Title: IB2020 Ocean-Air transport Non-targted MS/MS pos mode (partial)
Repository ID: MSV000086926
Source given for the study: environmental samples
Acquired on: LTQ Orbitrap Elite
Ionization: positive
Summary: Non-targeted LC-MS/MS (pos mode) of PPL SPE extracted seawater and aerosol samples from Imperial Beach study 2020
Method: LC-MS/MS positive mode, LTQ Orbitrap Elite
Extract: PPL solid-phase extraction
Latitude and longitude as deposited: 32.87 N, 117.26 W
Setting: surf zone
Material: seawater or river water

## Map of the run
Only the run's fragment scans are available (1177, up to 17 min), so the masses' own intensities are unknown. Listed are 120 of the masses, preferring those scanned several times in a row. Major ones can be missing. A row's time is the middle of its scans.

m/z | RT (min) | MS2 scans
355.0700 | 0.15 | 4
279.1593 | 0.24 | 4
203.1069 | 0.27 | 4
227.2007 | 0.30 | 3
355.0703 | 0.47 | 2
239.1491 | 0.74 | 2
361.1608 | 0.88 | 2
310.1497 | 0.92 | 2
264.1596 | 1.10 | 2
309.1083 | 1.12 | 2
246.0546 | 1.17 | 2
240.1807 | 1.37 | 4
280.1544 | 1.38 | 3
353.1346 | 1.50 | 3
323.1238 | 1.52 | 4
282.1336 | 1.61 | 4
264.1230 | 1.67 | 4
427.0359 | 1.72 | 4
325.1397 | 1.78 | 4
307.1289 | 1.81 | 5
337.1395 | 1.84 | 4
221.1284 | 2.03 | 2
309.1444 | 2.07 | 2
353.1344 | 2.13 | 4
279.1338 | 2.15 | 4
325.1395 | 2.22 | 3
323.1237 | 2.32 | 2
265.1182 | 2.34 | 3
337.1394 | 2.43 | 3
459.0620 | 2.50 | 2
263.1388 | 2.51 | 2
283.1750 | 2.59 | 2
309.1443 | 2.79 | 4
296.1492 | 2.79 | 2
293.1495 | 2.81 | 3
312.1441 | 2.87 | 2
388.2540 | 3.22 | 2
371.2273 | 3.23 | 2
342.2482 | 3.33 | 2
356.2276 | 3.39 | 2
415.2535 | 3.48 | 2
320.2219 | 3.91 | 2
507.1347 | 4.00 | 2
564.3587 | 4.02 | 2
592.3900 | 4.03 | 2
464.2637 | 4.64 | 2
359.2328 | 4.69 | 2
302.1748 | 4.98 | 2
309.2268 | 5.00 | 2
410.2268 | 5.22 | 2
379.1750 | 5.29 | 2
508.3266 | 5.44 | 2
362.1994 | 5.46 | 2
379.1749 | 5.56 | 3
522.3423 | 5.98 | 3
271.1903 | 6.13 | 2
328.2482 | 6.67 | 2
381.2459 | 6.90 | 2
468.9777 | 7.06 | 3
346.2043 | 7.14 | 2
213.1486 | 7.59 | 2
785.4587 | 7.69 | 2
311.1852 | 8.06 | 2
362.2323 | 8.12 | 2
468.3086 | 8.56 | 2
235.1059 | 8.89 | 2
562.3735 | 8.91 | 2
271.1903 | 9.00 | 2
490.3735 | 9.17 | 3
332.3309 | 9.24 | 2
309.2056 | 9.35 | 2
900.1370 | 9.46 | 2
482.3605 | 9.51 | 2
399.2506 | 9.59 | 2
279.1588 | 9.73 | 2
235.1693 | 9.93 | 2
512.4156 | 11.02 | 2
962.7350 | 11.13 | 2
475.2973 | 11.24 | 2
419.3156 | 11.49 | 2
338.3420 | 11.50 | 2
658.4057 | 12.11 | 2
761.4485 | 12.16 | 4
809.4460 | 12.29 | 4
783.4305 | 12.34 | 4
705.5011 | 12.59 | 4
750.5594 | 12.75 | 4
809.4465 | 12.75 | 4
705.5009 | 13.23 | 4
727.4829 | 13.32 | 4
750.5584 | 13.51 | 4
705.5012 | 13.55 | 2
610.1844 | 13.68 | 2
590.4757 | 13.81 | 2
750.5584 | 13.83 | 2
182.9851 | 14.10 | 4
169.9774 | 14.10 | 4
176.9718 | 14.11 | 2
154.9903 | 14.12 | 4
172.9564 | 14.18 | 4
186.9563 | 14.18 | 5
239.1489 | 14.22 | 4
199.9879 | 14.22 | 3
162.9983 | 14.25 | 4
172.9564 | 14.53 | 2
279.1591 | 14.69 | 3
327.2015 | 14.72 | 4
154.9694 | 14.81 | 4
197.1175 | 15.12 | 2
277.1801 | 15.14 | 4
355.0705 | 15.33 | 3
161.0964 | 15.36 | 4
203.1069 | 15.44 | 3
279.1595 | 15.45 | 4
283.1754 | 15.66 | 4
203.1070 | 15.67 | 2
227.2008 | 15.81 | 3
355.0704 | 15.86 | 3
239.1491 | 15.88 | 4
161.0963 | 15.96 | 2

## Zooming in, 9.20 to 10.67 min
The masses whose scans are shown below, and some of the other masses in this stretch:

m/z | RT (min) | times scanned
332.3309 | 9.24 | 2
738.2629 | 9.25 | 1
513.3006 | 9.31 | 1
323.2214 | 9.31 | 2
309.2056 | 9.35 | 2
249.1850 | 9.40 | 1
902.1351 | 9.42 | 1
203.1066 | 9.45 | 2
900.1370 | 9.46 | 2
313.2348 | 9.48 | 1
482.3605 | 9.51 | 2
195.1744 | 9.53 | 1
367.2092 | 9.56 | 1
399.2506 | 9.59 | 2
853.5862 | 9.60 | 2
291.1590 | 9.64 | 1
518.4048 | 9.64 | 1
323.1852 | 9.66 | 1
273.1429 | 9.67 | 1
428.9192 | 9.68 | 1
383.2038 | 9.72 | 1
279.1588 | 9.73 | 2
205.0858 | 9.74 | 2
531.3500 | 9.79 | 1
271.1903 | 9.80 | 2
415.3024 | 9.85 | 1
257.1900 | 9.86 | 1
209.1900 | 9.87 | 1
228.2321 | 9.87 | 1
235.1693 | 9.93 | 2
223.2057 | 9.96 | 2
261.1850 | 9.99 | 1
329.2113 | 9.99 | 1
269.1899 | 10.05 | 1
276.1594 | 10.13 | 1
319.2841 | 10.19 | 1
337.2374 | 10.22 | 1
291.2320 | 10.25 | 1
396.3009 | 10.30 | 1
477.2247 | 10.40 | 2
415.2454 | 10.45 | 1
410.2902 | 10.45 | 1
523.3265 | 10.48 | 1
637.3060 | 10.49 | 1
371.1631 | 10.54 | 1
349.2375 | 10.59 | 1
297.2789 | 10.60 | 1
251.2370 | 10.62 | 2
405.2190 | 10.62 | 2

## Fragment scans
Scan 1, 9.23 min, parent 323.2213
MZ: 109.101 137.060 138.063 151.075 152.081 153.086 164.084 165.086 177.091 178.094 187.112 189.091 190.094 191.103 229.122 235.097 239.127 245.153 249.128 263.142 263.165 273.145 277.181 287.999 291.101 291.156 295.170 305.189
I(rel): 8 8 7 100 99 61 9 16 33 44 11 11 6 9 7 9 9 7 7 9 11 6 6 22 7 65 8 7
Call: Ion formula C19H31O4+; adduct and structure open. A better scan would help confirm this.

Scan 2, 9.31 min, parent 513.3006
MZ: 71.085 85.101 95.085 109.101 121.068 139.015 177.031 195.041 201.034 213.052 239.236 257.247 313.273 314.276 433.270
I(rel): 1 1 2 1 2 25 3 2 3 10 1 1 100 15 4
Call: Ranked ion formulas (unconfirmed): C29H46NaO4S+ 0.09. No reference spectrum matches.

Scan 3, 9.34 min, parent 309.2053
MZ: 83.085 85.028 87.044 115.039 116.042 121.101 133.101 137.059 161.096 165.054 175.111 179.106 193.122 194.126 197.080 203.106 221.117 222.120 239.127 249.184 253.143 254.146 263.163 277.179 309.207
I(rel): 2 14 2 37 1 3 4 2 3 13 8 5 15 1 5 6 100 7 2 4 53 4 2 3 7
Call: Ion C18H29O4+, likely [M+H]+ of C18H28O4; structure open. Estimated probability 0.82.
Fragment ions:
  85.028 C4H5O2+
  115.039 C5H7O3+ loss of C13H22O
  133.101 C10H13+ loss of C8H16O4
  165.054 C9H9O3+ loss of C9H20O
  175.111 C12H15O+ loss of C6H14O3
  179.106 C11H15O2+ loss of C7H14O2
  193.122 C12H17O2+ loss of C6H12O2
  197.080 C10H13O4+ loss of C8H16
  221.117 C13H17O3+ loss of C5H12O
  249.184 C16H25O2+ loss of C2H4O2
  253.143 C14H21O4+ loss of C4H8
  309.207 C18H29O4+ (precursor)

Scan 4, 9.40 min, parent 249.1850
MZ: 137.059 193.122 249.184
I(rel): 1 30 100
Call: Ion C16H25O2+, likely [M+H]+ of C16H24O2; structure open. Estimated probability 0.78.
Ranked candidates for C16H24O2 [M+H]+:
  0.33 3',5'-Bis(tert-butyl)-4'-hydroxyacetophenone, CC(=O)c1cc(C(C)(C)C)c(O)c(C(C)(C)C)c1
  0.67 not listed
Fragment ions:
  193.122 C12H17O2+ loss of C4H8
  249.184 C16H25O2+ (precursor)

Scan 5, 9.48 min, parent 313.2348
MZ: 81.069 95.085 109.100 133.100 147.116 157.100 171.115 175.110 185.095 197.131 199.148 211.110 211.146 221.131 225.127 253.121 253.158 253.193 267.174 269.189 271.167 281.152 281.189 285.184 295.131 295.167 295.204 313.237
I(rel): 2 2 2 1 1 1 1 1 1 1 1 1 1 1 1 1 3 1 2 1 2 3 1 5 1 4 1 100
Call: Fragments with one fitting formula: 109.100 C8H13+, 95.085 C7H11+, 81.069 C6H9+. No confident formula. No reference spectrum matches.

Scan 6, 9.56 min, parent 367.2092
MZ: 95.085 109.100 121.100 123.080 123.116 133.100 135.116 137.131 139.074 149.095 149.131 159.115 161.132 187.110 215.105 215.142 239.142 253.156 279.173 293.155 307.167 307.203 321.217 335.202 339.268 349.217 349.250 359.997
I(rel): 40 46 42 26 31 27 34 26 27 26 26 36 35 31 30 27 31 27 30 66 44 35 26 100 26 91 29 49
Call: Ion formula probably C18H32NaO6+. A better scan would help confirm this. Estimated probability 0.85.
Fragment ions:
  95.085 C7H11+
  109.100 C8H13+
  121.100 C9H13+
  123.080 C8H11O+
  123.116 C9H15+
  133.100 C10H13+
  135.116 C10H15+
  137.131 C10H17+
  139.074 C8H11O2+
  149.095 C10H13O+
  149.131 C11H17+
  159.115 C12H15+
  161.132 C12H17+
  215.142 C15H19O+
  239.142 C17H19O+

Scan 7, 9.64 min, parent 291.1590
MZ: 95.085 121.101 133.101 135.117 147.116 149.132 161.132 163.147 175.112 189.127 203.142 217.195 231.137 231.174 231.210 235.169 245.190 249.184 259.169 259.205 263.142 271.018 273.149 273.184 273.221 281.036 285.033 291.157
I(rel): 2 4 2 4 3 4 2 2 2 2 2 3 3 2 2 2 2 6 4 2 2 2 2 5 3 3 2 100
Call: Ion formula C17H23O4+; adduct and structure open. Estimated probability 0.92.
Fragment ions:
  95.085 C7H11+ loss of C10H12O4
  121.101 C9H13+ loss of C8H10O4
  133.101 C10H13+ loss of C7H10O4
  135.117 C10H15+ loss of C7H8O4
  147.116 C11H15+ loss of C6H8O4
  149.132 C11H17+ loss of C6H6O4
  161.132 C12H17+ loss of C5H6O4
  163.147 C12H19+ loss of C5H4O4
  175.112 C12H15O+ loss of C5H8O3
  189.127 C13H17O+ loss of C4H6O3
  203.142 C14H19O+ loss of C3H4O3
  231.137 C15H19O2+ loss of C2H4O2
  235.169 C15H23O2+ loss of C2O2
  291.157 C17H23O4+ (precursor)

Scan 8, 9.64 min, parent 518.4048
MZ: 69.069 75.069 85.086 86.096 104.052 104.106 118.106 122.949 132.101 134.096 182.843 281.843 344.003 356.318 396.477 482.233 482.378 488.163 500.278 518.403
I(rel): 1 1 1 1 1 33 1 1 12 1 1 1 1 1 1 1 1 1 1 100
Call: Tentatively LDGCC 18:0, CCCCCCCCCCCCCCCCCC(=O)OCC(O)COC(OCC[N+](C)(C)C)C(=O)[O-] or a related isomer (C28H55NO7, [M+H]+). Estimated probability 0.60.
Fragment ions:
  104.106 C5H14NO+
  132.101 C6H14NO2+
  518.403 C28H56NO7+ (precursor)

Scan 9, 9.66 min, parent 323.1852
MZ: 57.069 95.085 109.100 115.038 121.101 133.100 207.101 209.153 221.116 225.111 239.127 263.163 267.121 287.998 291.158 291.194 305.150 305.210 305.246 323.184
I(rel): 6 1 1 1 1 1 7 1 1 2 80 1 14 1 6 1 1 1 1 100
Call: Ion formula probably C18H27O5+. Estimated probability 0.80.
Ranked candidates for C18H26O5 [M+H]+:
  0.06 C=C1CC2(COC(=O)C(C)(C)C)CC1C(=O)CC2CC(=O)OC
  0.04 COC(=O)CCCC=CCC1=CC(OC2CCCCO2)CC1=O
  0.90 not listed
Fragment ions:
  57.069 C4H9+
  207.101 C12H15O3+ loss of C6H12O2
  239.127 C13H19O4+ loss of C5H8O
  267.121 C14H19O5+ loss of C4H8
  291.158 C17H23O4+ loss of CH4O
  323.184 C18H27O5+ (precursor)

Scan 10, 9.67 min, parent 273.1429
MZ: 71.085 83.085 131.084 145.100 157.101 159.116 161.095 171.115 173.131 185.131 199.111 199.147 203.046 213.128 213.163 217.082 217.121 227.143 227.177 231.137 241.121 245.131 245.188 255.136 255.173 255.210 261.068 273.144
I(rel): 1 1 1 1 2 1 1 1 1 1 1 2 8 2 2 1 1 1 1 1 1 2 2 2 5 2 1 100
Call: Fragments with one fitting formula: 159.116 C12H15+, 157.101 C12H13+, 145.100 C11H13+, 83.085 C6H11+, 71.085 C5H11+. No confident formula. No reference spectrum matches.

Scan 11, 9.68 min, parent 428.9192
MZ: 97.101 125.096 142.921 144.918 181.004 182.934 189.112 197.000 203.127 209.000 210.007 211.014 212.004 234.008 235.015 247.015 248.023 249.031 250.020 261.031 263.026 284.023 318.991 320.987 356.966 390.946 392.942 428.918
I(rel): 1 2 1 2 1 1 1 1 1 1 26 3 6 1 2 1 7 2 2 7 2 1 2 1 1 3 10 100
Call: Precursor loses HCl to 392.942. Fragments with one fitting formula: 125.096 C8H13O+. No confident formula. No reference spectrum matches.

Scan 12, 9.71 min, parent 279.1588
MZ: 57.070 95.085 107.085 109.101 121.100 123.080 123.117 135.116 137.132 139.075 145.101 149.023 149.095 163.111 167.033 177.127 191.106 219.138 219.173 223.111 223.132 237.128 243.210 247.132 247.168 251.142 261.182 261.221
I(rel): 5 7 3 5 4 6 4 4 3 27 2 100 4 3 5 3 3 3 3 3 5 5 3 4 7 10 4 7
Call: Ion C16H23O4+, likely [M+H]+ of C16H22O4; structure open. Estimated probability 1.00. Class: Benzene and substituted derivatives.
Ranked candidates for C16H22O4 [M+H]+:
  0.16 Dibutyl phthalate, CCCCOC(=O)c1ccccc1C(=O)OCCCC
  0.06 ditert-butyl benzene-1,4-dicarboxylate, CC(C)(C)OC(=O)c1ccc(C(=O)OC(C)(C)C)cc1
  0.05 Di-tert-butyl phthalate, CC(C)(C)OC(=O)c1ccccc1C(=O)OC(C)(C)C
  0.05 Diisobutyl phthalate, CC(C)COC(=O)c1ccccc1C(=O)OCC(C)C
  0.03 di-sec-butyl phthalate, CCC(C)OC(=O)c1ccccc1C(=O)OC(C)CC
  0.65 not listed
Fragment ions:
  57.070 C4H9+
  95.085 C7H11+ loss of C9H12O4
  109.101 C8H13+ loss of C8H10O4
  121.100 C9H13+ loss of C7H10O4
  123.080 C8H11O+ loss of C8H12O3
  139.075 C8H11O2+ loss of C8H12O2
  149.023 C8H5O3+ loss of C8H18O
  167.033 C8H7O4+ loss of C8H16
  223.132 C13H19O3+ loss of C3H4O

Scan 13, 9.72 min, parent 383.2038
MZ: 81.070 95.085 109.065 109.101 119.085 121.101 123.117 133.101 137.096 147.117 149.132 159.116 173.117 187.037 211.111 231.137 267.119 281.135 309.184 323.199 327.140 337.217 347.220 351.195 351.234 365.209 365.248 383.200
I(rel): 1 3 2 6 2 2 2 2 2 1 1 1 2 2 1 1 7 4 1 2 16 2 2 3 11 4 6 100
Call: Tentatively Tributyl citrate, CCCCOC(=O)CC(O)(CC(=O)OCCCC)C(=O)OCCCC (C18H32O7, [M+Na]+). Estimated probability 0.68.
Ranked candidates for C18H32O7 [M+Na]+:
  0.68 Tributyl citrate, CCCCOC(=O)CC(O)(CC(=O)OCCCC)C(=O)OCCCC
  0.10 tris(2-methylpropyl) 2-hydroxypropane-1,2,3-tricarboxylate, CC(C)COC(=O)CC(O)(CC(=O)OCC(C)C)C(=O)OCC(C)C
  0.05 dibutyl 2-(1-butylperoxyethenyl)-2-hydroxybutanedioate, C=C(OOCCCC)C(O)(CC(=O)OCCCC)C(=O)OCCCC
  0.17 not listed
Fragment ions:
  81.070 C6H9+
  95.085 C7H11+
  109.065 C7H9O+
  109.101 C8H13+
  119.085 C9H11+
  121.101 C9H13+
  123.117 C9H15+
  133.101 C10H13+
  137.096 C9H13O+
  147.117 C11H15+
  149.132 C11H17+
  159.116 C12H15+
  173.117 C9H17O3+
  211.111 C15H15O+
  231.137 C15H19O2+
  267.119 C12H20NaO5+ loss of C6H12O2
  281.135 C13H22NaO5+ loss of C5H10O2
  327.140 C14H24NaO7+ loss of C4H8
  383.200 C18H32NaO7+ (precursor)

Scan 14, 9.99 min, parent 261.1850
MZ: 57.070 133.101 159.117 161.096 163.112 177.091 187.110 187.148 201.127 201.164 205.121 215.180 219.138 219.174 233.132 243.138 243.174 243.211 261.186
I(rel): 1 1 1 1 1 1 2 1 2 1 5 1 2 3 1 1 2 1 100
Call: Ion C17H25O2+, likely [M+H]+ of C17H24O2; structure open. Estimated probability 0.74.
Fragment ions:
  57.070 C4H9+
  133.101 C10H13+ loss of C7H12O2
  159.117 C12H15+ loss of C5H10O2
  161.096 C11H13O+ loss of C6H12O
  163.112 C11H15O+ loss of C6H10O
  177.091 C11H13O2+ loss of C6H12
  187.110 C13H15O+ loss of C4H10O
  187.148 C14H19+ loss of C3H6O2
  201.127 C14H17O+ loss of C3H8O
  201.164 C15H21+ loss of C2H4O2
  205.121 C13H17O2+ loss of C4H8
  215.180 C16H23+ loss of CH2O2
  219.174 C15H23O+ loss of C2H2O
  243.174 C17H23O+ loss of H2O
  261.186 C17H25O2+ (precursor)

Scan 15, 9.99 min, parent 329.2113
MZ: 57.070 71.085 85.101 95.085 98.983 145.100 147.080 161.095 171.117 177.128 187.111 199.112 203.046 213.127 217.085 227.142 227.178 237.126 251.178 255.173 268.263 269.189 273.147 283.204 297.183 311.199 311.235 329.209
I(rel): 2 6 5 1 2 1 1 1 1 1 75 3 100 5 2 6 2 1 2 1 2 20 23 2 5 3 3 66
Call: Ion formula probably C21H29O3+. A better scan would help confirm this. Estimated probability 0.84.
Ranked candidates for C21H28O3 [M+H]+:
  0.21 CCCCCc1cc(O)c2c(c1)OC(C)(C)C1=C2CC(C)CC1=O
  0.04 CCCCCc1cc(O)c2c(c1)OC(C)(C)C1=C2C(=O)C(C)CC1
  0.75 not listed
Fragment ions:
  71.085 C5H11+
  85.101 C6H13+
  187.111 C13H15O+ loss of C8H14O2
  213.127 C15H17O+ loss of C6H12O2
  227.142 C16H19O+ loss of C5H10O2
  269.189 C19H25O+ loss of C2H4O2
  273.147 C17H21O3+ loss of C4H8
  297.183 C20H25O2+ loss of CH4O
  329.209 C21H29O3+ (precursor)

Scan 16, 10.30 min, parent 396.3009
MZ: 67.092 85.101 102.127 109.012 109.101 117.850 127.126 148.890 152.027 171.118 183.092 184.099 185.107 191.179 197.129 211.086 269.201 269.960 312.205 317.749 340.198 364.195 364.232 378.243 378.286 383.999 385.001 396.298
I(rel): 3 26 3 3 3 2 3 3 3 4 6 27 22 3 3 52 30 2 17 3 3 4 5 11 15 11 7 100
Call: Ion C25H38N3O+, likely [M+H]+ of C25H37N3O; structure open. Estimated probability 0.76.
Fragment ions:
  85.101 C6H13+
  102.127 C6H16N+
  109.101 C8H13+
  183.092 C12H11N2+
  184.099 C12H12N2+•
  185.107 C12H13N2+
  191.179 C14H23+
  211.086 C13H11N2O+ loss of C12H27N
  269.201 C18H25N2+ loss of C7H13NO
  396.298 C25H38N3O+ (precursor)

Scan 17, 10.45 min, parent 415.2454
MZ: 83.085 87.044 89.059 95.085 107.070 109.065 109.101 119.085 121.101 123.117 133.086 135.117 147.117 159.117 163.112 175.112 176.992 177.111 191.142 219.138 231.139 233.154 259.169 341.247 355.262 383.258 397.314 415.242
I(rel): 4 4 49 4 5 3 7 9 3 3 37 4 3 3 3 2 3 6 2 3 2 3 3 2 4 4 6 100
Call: Ion formula probably C23H36NaO5+. A better scan would help confirm this. Estimated probability 0.79.
Fragment ions:
  83.085 C6H11+
  87.044 C4H7O2+
  95.085 C7H11+
  107.070 C4H11O3+
  109.065 C7H9O+
  109.101 C8H13+
  119.085 C9H11+
  121.101 C9H13+
  123.117 C9H15+
  135.117 C10H15+
  147.117 C11H15+
  159.117 C12H15+
  163.112 C11H15O+
  175.112 C12H15O+
  191.142 C13H19O+
  219.138 C14H19O2+ loss of C9H17NaO3
  259.169 C17H23O2+ loss of C6H13NaO3
  341.247 C23H33O2+
  415.242 C23H36NaO5+ (precursor)

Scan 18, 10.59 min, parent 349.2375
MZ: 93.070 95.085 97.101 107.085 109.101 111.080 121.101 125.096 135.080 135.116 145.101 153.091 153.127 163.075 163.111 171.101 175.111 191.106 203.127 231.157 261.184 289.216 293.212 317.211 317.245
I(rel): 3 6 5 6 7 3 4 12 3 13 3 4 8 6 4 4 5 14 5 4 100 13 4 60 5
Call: Ion C21H33O4+, likely [M+H]+ of C21H32O4; structure open. Estimated probability 0.88.
Fragment ions:
  95.085 C7H11+
  97.101 C7H13+
  107.085 C8H11+
  109.101 C8H13+
  121.101 C9H13+
  125.096 C8H13O+
  135.116 C10H15+
  153.127 C10H17O+ loss of C11H16O3
  163.075 C10H11O2+ loss of C11H22O2
  171.101 C9H15O3+ loss of C12H18O
  175.111 C12H15O+ loss of C9H18O3
  191.106 C12H15O2+ loss of C9H18O2
  203.127 C10H19O4+ loss of C11H14
  261.184 C17H25O2+ loss of C4H8O2
  317.211 C20H29O3+ loss of CH4O

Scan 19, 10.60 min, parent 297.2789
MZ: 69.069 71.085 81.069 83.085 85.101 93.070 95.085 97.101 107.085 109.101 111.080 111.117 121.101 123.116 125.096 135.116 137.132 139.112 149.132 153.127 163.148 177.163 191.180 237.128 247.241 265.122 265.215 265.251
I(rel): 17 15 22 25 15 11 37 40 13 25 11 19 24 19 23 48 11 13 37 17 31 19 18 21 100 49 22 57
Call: Ion C19H37O2+, likely [M+H]+ of C19H36O2; structure open. Estimated probability 0.82.
Fragment ions:
  69.069 C5H9+
  71.085 C5H11+
  81.069 C6H9+
  83.085 C6H11+
  85.101 C6H13+
  93.070 C7H9+
  95.085 C7H11+
  97.101 C7H13+
  107.085 C8H11+
  109.101 C8H13+ loss of C11H24O2
  111.080 C7H11O+ loss of C12H26O
  111.117 C8H15+ loss of C11H22O2
  121.101 C9H13+
  123.116 C9H15+ loss of C10H22O2
  125.096 C8H13O+ loss of C11H24O
  135.116 C10H15+
  137.132 C10H17+ loss of C9H20O2
  139.112 C9H15O+ loss of C10H22O
  149.132 C11H17+
  153.127 C10H17O+ loss of C9H20O
  163.148 C12H19+
  247.241 C18H31+
  265.251 C18H33O+ loss of CH4O

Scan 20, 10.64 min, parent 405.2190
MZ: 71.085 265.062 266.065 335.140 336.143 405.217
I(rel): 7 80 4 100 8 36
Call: Ion C23H34O4P+, likely [M+H]+ of C23H33O4P; structure open. Estimated probability 0.87.
Ranked candidates for C23H33O4P [M+H]+:
  0.17 CCC(C)(C)c1ccc(OP(=O)(OC)Oc2ccc(C(C)(C)CC)cc2)cc1 (in silico)
  0.83 not listed
Fragment ions:
  71.085 C5H11+
  265.062 C13H14O4P+ loss of C10H20
  335.140 C18H24O4P+ loss of C5H10
  405.217 C23H34O4P+ (precursor)

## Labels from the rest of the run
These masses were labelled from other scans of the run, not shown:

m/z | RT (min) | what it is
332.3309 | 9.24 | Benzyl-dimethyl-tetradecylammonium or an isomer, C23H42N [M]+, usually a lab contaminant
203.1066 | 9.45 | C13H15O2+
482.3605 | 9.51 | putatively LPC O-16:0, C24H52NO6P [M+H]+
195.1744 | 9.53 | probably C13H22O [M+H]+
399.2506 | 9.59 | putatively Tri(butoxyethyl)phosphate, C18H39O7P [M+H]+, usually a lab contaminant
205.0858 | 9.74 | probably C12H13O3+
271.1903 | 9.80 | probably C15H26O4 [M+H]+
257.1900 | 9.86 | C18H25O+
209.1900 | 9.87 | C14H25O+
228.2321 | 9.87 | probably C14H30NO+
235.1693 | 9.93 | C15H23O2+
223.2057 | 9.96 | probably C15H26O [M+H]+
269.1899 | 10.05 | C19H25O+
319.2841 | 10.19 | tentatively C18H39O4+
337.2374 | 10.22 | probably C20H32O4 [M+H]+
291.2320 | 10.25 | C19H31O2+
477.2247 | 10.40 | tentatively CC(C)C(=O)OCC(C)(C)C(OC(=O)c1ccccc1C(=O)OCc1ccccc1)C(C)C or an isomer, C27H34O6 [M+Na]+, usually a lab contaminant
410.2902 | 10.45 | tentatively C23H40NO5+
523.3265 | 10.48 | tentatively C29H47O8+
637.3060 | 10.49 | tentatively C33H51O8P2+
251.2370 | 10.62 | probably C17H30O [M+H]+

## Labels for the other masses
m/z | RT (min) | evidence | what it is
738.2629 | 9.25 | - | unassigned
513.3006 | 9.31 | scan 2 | unassigned
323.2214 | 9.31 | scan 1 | probably C19H31O4+
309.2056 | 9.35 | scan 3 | probably C18H28O4 [M+H]+
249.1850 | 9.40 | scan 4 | probably C16H24O2 [M+H]+
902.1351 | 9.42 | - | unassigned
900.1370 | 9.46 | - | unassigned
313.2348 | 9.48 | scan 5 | unassigned
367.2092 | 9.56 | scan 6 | tentatively C18H32NaO6+
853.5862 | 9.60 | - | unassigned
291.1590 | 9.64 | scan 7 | C17H23O4+
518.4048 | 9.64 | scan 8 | tentatively LDGCC 18:0 or an isomer, C28H55NO7 [M+H]+
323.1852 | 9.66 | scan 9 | tentatively C18H27O5+
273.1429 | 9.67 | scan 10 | unassigned
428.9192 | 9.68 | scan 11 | unassigned
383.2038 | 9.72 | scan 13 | tentatively Tributyl citrate, C18H32O7 [M+Na]+, usually a lab contaminant
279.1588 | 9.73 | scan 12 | probably C16H22O4 [M+H]+
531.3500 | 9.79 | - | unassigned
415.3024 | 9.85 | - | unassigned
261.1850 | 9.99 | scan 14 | probably C17H24O2 [M+H]+
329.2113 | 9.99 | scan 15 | tentatively C21H29O3+
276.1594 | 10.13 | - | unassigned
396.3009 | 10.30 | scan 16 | probably C25H37N3O [M+H]+
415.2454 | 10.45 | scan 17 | tentatively C23H36NaO5+
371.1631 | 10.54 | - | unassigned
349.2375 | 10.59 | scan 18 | probably C21H32O4 [M+H]+
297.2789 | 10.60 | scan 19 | probably C19H36O2 [M+H]+
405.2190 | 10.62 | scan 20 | probably C23H33O4P [M+H]+